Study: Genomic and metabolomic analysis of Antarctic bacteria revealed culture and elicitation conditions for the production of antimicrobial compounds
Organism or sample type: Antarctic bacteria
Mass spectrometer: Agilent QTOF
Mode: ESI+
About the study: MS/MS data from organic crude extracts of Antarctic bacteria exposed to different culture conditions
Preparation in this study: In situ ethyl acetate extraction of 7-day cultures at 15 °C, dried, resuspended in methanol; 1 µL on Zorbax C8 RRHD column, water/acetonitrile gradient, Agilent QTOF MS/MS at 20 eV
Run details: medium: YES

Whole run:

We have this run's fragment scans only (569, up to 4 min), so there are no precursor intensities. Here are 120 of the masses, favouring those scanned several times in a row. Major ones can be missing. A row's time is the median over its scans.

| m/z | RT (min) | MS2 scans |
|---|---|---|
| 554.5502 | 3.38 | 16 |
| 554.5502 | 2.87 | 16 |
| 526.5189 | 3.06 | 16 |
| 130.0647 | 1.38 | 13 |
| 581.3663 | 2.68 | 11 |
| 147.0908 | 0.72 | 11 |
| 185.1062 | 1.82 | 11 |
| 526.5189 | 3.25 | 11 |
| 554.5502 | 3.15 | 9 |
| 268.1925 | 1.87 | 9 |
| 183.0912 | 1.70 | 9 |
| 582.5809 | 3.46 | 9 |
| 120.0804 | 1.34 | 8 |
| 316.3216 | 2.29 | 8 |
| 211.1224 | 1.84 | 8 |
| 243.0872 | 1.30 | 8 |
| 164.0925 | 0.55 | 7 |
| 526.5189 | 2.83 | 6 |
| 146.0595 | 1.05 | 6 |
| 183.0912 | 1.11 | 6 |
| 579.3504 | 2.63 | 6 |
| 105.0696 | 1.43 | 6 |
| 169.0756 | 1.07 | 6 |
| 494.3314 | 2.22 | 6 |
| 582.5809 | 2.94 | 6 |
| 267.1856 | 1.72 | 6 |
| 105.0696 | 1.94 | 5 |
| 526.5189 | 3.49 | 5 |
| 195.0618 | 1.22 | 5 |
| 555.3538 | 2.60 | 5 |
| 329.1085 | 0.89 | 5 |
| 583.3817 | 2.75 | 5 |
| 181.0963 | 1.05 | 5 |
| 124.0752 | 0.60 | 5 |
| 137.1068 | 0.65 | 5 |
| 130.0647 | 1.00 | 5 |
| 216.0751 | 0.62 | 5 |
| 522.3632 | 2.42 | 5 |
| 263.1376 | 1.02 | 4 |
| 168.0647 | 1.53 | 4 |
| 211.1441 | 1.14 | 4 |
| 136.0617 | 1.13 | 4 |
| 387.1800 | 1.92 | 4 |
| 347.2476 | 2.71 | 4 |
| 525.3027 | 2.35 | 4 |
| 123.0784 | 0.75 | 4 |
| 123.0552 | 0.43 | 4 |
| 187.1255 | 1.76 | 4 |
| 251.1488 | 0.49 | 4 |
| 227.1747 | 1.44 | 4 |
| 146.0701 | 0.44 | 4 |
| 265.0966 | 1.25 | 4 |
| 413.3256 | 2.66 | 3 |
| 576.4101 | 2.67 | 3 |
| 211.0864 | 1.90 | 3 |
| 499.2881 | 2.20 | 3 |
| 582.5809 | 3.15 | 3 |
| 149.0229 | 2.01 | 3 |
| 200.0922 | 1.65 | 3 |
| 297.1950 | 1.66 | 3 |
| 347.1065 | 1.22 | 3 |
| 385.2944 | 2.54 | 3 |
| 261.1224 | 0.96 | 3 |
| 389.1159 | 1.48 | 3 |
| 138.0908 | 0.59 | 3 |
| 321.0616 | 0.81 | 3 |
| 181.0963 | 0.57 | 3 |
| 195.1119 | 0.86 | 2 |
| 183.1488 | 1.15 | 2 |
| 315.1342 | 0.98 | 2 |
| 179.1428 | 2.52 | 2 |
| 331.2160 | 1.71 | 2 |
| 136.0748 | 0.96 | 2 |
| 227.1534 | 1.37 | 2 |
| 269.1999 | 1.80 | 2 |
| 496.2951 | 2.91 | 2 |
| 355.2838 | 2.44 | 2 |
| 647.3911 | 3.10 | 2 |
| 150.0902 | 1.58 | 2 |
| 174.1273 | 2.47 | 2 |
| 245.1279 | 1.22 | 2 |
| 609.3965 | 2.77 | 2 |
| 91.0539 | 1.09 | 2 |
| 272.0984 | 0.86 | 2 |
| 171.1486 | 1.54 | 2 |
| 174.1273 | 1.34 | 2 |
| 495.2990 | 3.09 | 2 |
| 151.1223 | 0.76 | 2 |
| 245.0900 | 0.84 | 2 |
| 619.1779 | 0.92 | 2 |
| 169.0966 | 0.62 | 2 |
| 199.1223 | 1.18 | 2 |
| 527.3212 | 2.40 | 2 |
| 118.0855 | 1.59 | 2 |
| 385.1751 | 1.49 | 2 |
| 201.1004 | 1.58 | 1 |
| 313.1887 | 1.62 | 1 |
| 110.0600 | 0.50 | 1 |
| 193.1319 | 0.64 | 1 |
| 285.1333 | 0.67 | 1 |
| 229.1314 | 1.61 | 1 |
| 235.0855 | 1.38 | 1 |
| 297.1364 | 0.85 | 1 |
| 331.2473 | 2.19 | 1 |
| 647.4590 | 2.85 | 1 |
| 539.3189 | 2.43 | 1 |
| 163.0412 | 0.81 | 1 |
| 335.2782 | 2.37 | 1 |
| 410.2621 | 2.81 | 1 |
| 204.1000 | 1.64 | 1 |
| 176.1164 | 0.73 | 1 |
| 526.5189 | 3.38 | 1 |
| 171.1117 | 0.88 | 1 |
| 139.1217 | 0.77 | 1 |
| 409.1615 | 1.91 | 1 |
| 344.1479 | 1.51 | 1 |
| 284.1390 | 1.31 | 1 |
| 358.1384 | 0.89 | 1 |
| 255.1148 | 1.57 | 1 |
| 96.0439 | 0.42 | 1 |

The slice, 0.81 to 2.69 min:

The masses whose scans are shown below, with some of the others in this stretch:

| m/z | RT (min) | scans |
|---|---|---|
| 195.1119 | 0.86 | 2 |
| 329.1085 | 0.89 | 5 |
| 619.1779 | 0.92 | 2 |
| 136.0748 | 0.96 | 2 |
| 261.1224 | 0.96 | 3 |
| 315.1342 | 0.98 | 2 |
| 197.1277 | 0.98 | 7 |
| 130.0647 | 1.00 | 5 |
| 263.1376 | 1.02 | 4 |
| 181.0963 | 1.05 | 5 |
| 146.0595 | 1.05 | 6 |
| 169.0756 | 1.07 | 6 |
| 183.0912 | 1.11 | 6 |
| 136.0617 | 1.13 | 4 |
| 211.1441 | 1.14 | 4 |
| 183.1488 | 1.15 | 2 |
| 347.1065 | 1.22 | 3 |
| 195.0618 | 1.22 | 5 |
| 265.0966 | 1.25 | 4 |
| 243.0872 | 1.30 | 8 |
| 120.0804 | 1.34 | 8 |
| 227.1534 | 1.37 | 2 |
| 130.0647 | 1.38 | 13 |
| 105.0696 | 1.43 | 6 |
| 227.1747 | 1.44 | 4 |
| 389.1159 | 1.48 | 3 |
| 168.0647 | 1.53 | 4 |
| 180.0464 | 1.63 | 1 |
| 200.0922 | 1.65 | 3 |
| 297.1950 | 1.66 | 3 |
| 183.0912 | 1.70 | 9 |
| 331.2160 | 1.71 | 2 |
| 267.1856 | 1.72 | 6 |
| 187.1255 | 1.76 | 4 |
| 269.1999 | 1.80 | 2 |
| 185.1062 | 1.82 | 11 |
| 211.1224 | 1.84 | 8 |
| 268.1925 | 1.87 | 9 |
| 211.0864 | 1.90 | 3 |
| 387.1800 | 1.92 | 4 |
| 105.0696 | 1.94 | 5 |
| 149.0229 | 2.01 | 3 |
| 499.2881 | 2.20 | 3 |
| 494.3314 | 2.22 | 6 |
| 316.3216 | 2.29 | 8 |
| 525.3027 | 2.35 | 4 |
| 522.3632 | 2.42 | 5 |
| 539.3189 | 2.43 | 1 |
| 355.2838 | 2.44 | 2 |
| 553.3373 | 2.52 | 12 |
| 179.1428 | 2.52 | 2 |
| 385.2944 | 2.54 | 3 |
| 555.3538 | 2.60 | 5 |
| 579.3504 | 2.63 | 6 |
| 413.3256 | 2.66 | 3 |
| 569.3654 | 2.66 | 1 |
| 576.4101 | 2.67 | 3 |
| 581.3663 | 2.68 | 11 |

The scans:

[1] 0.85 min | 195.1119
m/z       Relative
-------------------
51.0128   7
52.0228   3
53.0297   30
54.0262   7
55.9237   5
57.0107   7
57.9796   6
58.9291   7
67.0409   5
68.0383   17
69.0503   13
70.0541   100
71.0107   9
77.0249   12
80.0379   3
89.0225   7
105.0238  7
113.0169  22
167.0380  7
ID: Tentative composition C10H15N2O2+. A better scan would help confirm this. Some main peaks are unassigned, so the spectrum may be mixed.

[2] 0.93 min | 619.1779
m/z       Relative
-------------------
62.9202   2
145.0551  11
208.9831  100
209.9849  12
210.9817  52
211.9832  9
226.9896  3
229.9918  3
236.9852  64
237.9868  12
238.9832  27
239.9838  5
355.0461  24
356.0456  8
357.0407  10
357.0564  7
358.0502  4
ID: Candidate ion formulas, none certain: C20H37N4O14P2+, score 0.08.

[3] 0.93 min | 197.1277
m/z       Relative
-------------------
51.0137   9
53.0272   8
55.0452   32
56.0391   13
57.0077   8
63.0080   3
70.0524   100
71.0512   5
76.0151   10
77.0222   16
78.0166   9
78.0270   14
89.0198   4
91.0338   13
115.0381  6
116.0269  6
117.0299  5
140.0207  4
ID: Tentative composition C10H17N2O2+. A better scan would help confirm this.

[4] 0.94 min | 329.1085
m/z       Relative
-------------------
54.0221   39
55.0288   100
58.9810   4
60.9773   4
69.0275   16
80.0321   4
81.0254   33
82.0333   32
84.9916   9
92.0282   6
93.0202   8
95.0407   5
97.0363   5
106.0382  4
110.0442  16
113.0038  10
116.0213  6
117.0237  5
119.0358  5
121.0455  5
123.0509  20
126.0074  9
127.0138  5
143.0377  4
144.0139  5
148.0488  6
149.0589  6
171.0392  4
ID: Tentative composition C15H18N2NaO5+. Another ion of the same compound would help confirm this.
Peak assignments:
55.0288: C2H3N2+
84.9916: C3HO3+
97.0363: C2H6N2NaO+
110.0442: C2H8NO4+
123.0509: C4H8N2NaO+
149.0589: C9H9O2+ loss of C6H9N2NaO3
171.0392: C6H7N2O4+ loss of C9H11NaO

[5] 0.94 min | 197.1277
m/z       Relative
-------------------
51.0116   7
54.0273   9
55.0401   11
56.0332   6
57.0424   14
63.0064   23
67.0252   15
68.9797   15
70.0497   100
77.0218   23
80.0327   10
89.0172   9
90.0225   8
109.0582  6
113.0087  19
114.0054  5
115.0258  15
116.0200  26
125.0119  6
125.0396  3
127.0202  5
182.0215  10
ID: Tentative composition C10H17N2O2+. A better scan would help confirm this. Some main peaks are unassigned, so the spectrum may be mixed.

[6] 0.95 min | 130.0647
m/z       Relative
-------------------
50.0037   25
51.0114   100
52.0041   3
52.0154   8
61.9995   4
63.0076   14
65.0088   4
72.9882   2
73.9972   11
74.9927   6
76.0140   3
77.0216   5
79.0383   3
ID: Likely Quinoline, c1ccc2ncccc2c1 (C9H7N, [M+H]+).
Possible structures for C9H7N [M+H]+ (probability):
0.74 Quinoline, c1ccc2ncccc2c1
0.06 Isoquinoline, c1ccc2cnccc2c1
0.20 none of these
Peak assignments:
50.0037: C3N+ loss of C6H8

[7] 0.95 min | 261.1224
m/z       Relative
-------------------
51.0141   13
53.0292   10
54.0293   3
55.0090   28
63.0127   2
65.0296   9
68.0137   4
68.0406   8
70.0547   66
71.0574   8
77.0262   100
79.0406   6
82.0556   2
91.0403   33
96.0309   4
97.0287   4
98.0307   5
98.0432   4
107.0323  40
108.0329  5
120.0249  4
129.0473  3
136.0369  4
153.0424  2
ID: The ion is C14H17N2O3+. A better scan would help confirm this. Some main peaks are unassigned, so the spectrum may be mixed.

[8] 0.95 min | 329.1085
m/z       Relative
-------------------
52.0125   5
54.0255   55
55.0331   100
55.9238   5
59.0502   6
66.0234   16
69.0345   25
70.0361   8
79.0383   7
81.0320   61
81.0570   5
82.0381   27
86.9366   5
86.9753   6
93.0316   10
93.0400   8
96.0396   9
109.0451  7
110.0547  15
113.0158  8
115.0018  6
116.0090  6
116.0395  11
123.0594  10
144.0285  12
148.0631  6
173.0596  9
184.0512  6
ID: Tentative composition C15H18N2NaO5+. Another ion of the same compound would help confirm this. Some main peaks are unassigned, so the spectrum may be mixed.

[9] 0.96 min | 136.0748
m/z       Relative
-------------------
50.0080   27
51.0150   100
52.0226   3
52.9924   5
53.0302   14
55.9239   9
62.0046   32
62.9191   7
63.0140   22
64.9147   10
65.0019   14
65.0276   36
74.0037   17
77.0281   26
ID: Tentative composition C8H10NO+. A better scan would help confirm this. Some main peaks are unassigned, so the spectrum may be mixed.

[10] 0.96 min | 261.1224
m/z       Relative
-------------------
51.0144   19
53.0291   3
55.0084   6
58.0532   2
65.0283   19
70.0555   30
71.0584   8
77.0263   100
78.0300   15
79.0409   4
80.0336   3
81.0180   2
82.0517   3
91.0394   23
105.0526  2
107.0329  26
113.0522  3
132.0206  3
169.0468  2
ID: Likely cyclo(tyrosyl-prolyl), O=C1NC(Cc2ccc(O)cc2)C(=O)N2CCCC12 or a close isomer (C14H16N2O3, [M+H]+). Likely class: Carboxylic acids and derivatives. A better scan would help confirm this.
Peak assignments:
91.0394: C3H7O3+ loss of C11H10N2

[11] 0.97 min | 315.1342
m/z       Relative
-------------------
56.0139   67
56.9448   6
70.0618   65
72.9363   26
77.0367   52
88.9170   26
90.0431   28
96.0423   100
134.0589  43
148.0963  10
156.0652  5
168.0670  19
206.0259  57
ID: Tentative composition C17H19N2O4+. A better scan would help confirm this.

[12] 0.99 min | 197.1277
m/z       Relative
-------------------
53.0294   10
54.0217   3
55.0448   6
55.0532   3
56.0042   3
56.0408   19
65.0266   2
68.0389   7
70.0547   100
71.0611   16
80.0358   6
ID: Tentative composition C10H17N2O2+. A better scan would help confirm this. Some main peaks are unassigned, so the spectrum may be mixed.

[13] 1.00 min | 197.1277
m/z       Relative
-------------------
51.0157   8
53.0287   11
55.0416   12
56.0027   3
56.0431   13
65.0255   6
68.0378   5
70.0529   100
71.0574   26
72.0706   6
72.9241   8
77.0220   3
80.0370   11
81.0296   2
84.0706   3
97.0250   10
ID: Tentative composition C10H17N2O2+. Likely class: Carboxylic acids and derivatives. A better scan would help confirm this.
Possible structures for C10H16N2O2 [M+H]+ (probability):
0.13 2-(pyrrolidine-1-carbonyl)pyrrolidine-1-carbaldehyde, O=CN1CCCC1C(=O)N1CCCC1
0.87 none of these

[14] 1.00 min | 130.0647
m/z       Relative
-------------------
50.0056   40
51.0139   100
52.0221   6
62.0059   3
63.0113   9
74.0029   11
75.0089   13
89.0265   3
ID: Tentative composition C9H8N+. Some main peaks are unassigned, so the spectrum may be mixed.

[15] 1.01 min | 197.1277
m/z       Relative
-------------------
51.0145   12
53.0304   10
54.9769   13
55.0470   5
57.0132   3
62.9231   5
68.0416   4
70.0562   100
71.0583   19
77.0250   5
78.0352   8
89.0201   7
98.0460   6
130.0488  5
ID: Tentative composition C10H17N2O2+. A better scan would help confirm this. Some main peaks are unassigned, so the spectrum may be mixed.

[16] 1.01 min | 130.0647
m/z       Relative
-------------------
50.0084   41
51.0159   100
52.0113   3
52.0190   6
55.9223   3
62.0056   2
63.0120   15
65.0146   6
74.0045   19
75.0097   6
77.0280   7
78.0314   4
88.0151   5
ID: Tentative composition C9H8N+. Some main peaks are unassigned, so the spectrum may be mixed.

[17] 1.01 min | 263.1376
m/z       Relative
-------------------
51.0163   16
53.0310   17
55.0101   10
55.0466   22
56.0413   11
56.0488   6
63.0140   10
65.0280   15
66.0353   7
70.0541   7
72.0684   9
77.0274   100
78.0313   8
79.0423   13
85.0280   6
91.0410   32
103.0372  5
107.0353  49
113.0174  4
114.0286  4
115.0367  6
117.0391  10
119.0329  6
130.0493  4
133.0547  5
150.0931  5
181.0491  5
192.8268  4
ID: The ion is C14H19N2O3+. A better scan would help confirm this.

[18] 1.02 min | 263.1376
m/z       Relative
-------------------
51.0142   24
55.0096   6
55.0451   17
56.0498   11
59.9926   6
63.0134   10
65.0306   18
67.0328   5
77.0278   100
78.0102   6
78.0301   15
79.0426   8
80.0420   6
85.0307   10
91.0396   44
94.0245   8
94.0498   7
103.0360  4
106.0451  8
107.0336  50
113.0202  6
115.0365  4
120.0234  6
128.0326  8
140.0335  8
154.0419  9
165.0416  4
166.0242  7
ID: The ion is C14H19N2O3+. A better scan would help confirm this. Some main peaks are unassigned, so the spectrum may be mixed.

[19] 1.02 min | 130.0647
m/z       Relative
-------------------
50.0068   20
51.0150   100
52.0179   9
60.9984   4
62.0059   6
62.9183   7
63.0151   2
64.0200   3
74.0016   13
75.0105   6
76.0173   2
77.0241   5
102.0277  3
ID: Tentative composition C9H8N+. Some main peaks are unassigned, so the spectrum may be mixed.

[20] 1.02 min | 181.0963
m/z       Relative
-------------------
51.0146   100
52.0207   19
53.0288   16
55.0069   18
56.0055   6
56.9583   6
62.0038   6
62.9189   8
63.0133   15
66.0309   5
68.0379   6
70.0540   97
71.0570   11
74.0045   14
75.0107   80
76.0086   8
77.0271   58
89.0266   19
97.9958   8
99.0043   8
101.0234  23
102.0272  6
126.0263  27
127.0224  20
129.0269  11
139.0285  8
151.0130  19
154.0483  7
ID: Tentative composition C9H13N2O2+. Another ion of the same compound would help confirm this. Some main peaks are unassigned, so the spectrum may be mixed.

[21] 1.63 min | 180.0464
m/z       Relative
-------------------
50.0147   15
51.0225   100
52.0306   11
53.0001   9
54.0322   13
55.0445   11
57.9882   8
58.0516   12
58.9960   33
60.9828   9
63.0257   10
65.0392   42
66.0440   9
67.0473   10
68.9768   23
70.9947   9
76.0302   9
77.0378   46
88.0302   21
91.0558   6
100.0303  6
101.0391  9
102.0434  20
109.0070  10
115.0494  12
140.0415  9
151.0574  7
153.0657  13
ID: Candidate ion formulas, none certain: C9H10NOS+, score 0.77. The first would be C9H9NOS as [M+H]+. If C9H10NOS+: peaks explained: 101.0391 C8H5+, 77.0378 C6H5+, 70.9947 C3H3S+, 65.0392 C5H5+, 58.9960 C2H3S+, 54.0322 C3H4N+, 51.0225 C4H3+.

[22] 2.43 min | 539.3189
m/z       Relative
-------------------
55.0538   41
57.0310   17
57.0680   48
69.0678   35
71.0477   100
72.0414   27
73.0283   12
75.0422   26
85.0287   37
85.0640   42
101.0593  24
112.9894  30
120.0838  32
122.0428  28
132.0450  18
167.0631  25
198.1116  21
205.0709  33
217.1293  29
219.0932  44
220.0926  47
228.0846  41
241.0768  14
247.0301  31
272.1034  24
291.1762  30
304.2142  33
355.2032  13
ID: Small ions: 85.0287 C4H5O2+, 75.0422 C3H7O2+, 73.0283 C3H5O2+, 55.0538 C4H7+.

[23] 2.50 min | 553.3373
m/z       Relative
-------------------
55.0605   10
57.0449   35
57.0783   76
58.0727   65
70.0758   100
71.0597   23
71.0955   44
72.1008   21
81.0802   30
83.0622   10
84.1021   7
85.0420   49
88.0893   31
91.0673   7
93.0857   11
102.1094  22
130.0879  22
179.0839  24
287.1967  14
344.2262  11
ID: Tentative composition C28H50NaO9+. Another ion of the same compound would help confirm this. Some main peaks are unassigned, so the spectrum may be mixed.

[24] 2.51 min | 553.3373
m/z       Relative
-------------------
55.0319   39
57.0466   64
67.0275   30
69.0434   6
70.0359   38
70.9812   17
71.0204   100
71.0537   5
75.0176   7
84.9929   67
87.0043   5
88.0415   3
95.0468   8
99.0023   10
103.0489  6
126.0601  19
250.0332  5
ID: Tentative composition C31H45N4O5+. Some main peaks are unassigned, so the spectrum may be mixed.

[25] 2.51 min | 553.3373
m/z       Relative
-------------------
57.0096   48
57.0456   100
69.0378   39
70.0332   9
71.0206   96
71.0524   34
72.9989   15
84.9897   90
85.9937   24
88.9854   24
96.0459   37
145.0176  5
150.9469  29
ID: Tentative composition C28H50NaO9+. Another ion of the same compound would help confirm this. Some main peaks are unassigned, so the spectrum may be mixed.

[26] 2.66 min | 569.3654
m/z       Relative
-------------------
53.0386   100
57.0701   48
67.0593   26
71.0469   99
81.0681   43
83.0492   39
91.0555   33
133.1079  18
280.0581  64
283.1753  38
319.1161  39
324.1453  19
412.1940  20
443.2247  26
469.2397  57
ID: Small ions: 57.0701 C4H9+, 53.0386 C4H5+.

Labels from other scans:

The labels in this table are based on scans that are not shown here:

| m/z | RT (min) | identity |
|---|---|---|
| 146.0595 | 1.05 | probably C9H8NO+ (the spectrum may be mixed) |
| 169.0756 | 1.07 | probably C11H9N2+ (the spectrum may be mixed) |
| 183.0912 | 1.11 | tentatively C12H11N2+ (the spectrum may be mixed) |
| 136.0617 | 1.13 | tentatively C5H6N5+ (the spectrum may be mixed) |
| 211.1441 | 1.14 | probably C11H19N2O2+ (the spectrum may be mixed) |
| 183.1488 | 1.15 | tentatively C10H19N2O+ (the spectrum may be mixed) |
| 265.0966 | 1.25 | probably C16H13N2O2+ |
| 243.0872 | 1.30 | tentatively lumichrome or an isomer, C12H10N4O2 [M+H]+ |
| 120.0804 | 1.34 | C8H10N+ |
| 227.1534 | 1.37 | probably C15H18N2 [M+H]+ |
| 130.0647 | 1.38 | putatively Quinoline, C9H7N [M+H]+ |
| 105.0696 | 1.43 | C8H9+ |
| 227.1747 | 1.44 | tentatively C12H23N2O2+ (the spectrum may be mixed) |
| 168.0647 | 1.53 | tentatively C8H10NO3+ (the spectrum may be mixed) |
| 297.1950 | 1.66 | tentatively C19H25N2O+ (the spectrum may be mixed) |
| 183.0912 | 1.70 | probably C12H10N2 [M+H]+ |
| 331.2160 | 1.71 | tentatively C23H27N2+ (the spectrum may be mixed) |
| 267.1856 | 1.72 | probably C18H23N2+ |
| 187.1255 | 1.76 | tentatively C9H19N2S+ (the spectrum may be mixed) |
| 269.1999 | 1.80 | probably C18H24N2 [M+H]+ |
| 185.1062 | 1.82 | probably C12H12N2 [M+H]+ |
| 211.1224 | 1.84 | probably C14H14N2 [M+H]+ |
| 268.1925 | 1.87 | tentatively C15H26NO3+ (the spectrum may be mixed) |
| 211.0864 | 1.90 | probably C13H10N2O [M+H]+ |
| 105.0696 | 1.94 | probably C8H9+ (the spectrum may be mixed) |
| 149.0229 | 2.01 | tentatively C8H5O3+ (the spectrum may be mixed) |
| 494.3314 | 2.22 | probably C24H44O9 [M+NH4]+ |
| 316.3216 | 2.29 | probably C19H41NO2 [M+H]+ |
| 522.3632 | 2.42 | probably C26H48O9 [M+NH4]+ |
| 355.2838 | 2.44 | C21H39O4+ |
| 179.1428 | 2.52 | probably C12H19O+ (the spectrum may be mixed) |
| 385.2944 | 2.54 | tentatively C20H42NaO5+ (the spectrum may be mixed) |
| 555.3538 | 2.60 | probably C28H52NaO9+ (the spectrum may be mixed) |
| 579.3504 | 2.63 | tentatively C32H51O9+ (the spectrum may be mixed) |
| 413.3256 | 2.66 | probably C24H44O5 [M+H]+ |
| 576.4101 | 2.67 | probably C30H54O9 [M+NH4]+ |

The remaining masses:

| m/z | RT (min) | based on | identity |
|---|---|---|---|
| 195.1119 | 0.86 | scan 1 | tentatively C10H15N2O2+ (the spectrum may be mixed) |
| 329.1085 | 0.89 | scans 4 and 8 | tentatively C15H18N2NaO5+ |
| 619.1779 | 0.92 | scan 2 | no label |
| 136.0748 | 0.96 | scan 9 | tentatively C8H10NO+ (the spectrum may be mixed) |
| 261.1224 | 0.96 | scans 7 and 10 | likely cyclo(tyrosyl-prolyl) or an isomer, C14H16N2O3 [M+H]+ |
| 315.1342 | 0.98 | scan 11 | tentatively C17H19N2O4+ |
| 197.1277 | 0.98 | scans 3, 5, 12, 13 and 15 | tentatively C10H17N2O2+ |
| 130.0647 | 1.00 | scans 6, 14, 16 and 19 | likely Quinoline, C9H7N [M+H]+ |
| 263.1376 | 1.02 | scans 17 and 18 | probably C14H19N2O3+ |
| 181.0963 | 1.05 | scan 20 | tentatively C9H13N2O2+ (the spectrum may be mixed) |
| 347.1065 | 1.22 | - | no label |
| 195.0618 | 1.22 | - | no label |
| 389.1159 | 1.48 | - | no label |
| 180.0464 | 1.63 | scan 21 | no label |
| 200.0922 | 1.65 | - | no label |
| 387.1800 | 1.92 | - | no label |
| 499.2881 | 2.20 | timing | probably [M+Na]+ of the molecule that gives 494.3314 (C24H44O9) |
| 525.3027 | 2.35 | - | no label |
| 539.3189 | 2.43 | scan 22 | no label |
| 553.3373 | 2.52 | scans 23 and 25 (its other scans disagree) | tentatively C28H50NaO9+ (the spectrum may be mixed) |
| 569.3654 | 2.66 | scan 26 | no label |
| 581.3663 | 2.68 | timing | probably [M+Na]+ of the molecule that gives 576.4101 (C30H54O9) |

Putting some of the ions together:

- At 2.22 min, 2 masses probably come from one molecule, C24H44O9: 494.3314 [M+NH4]+ and 499.2881 [M+Na]+.
- At 2.67 min, 2 masses probably come from one molecule, C30H54O9: 576.4101 [M+NH4]+ and 581.3663 [M+Na]+.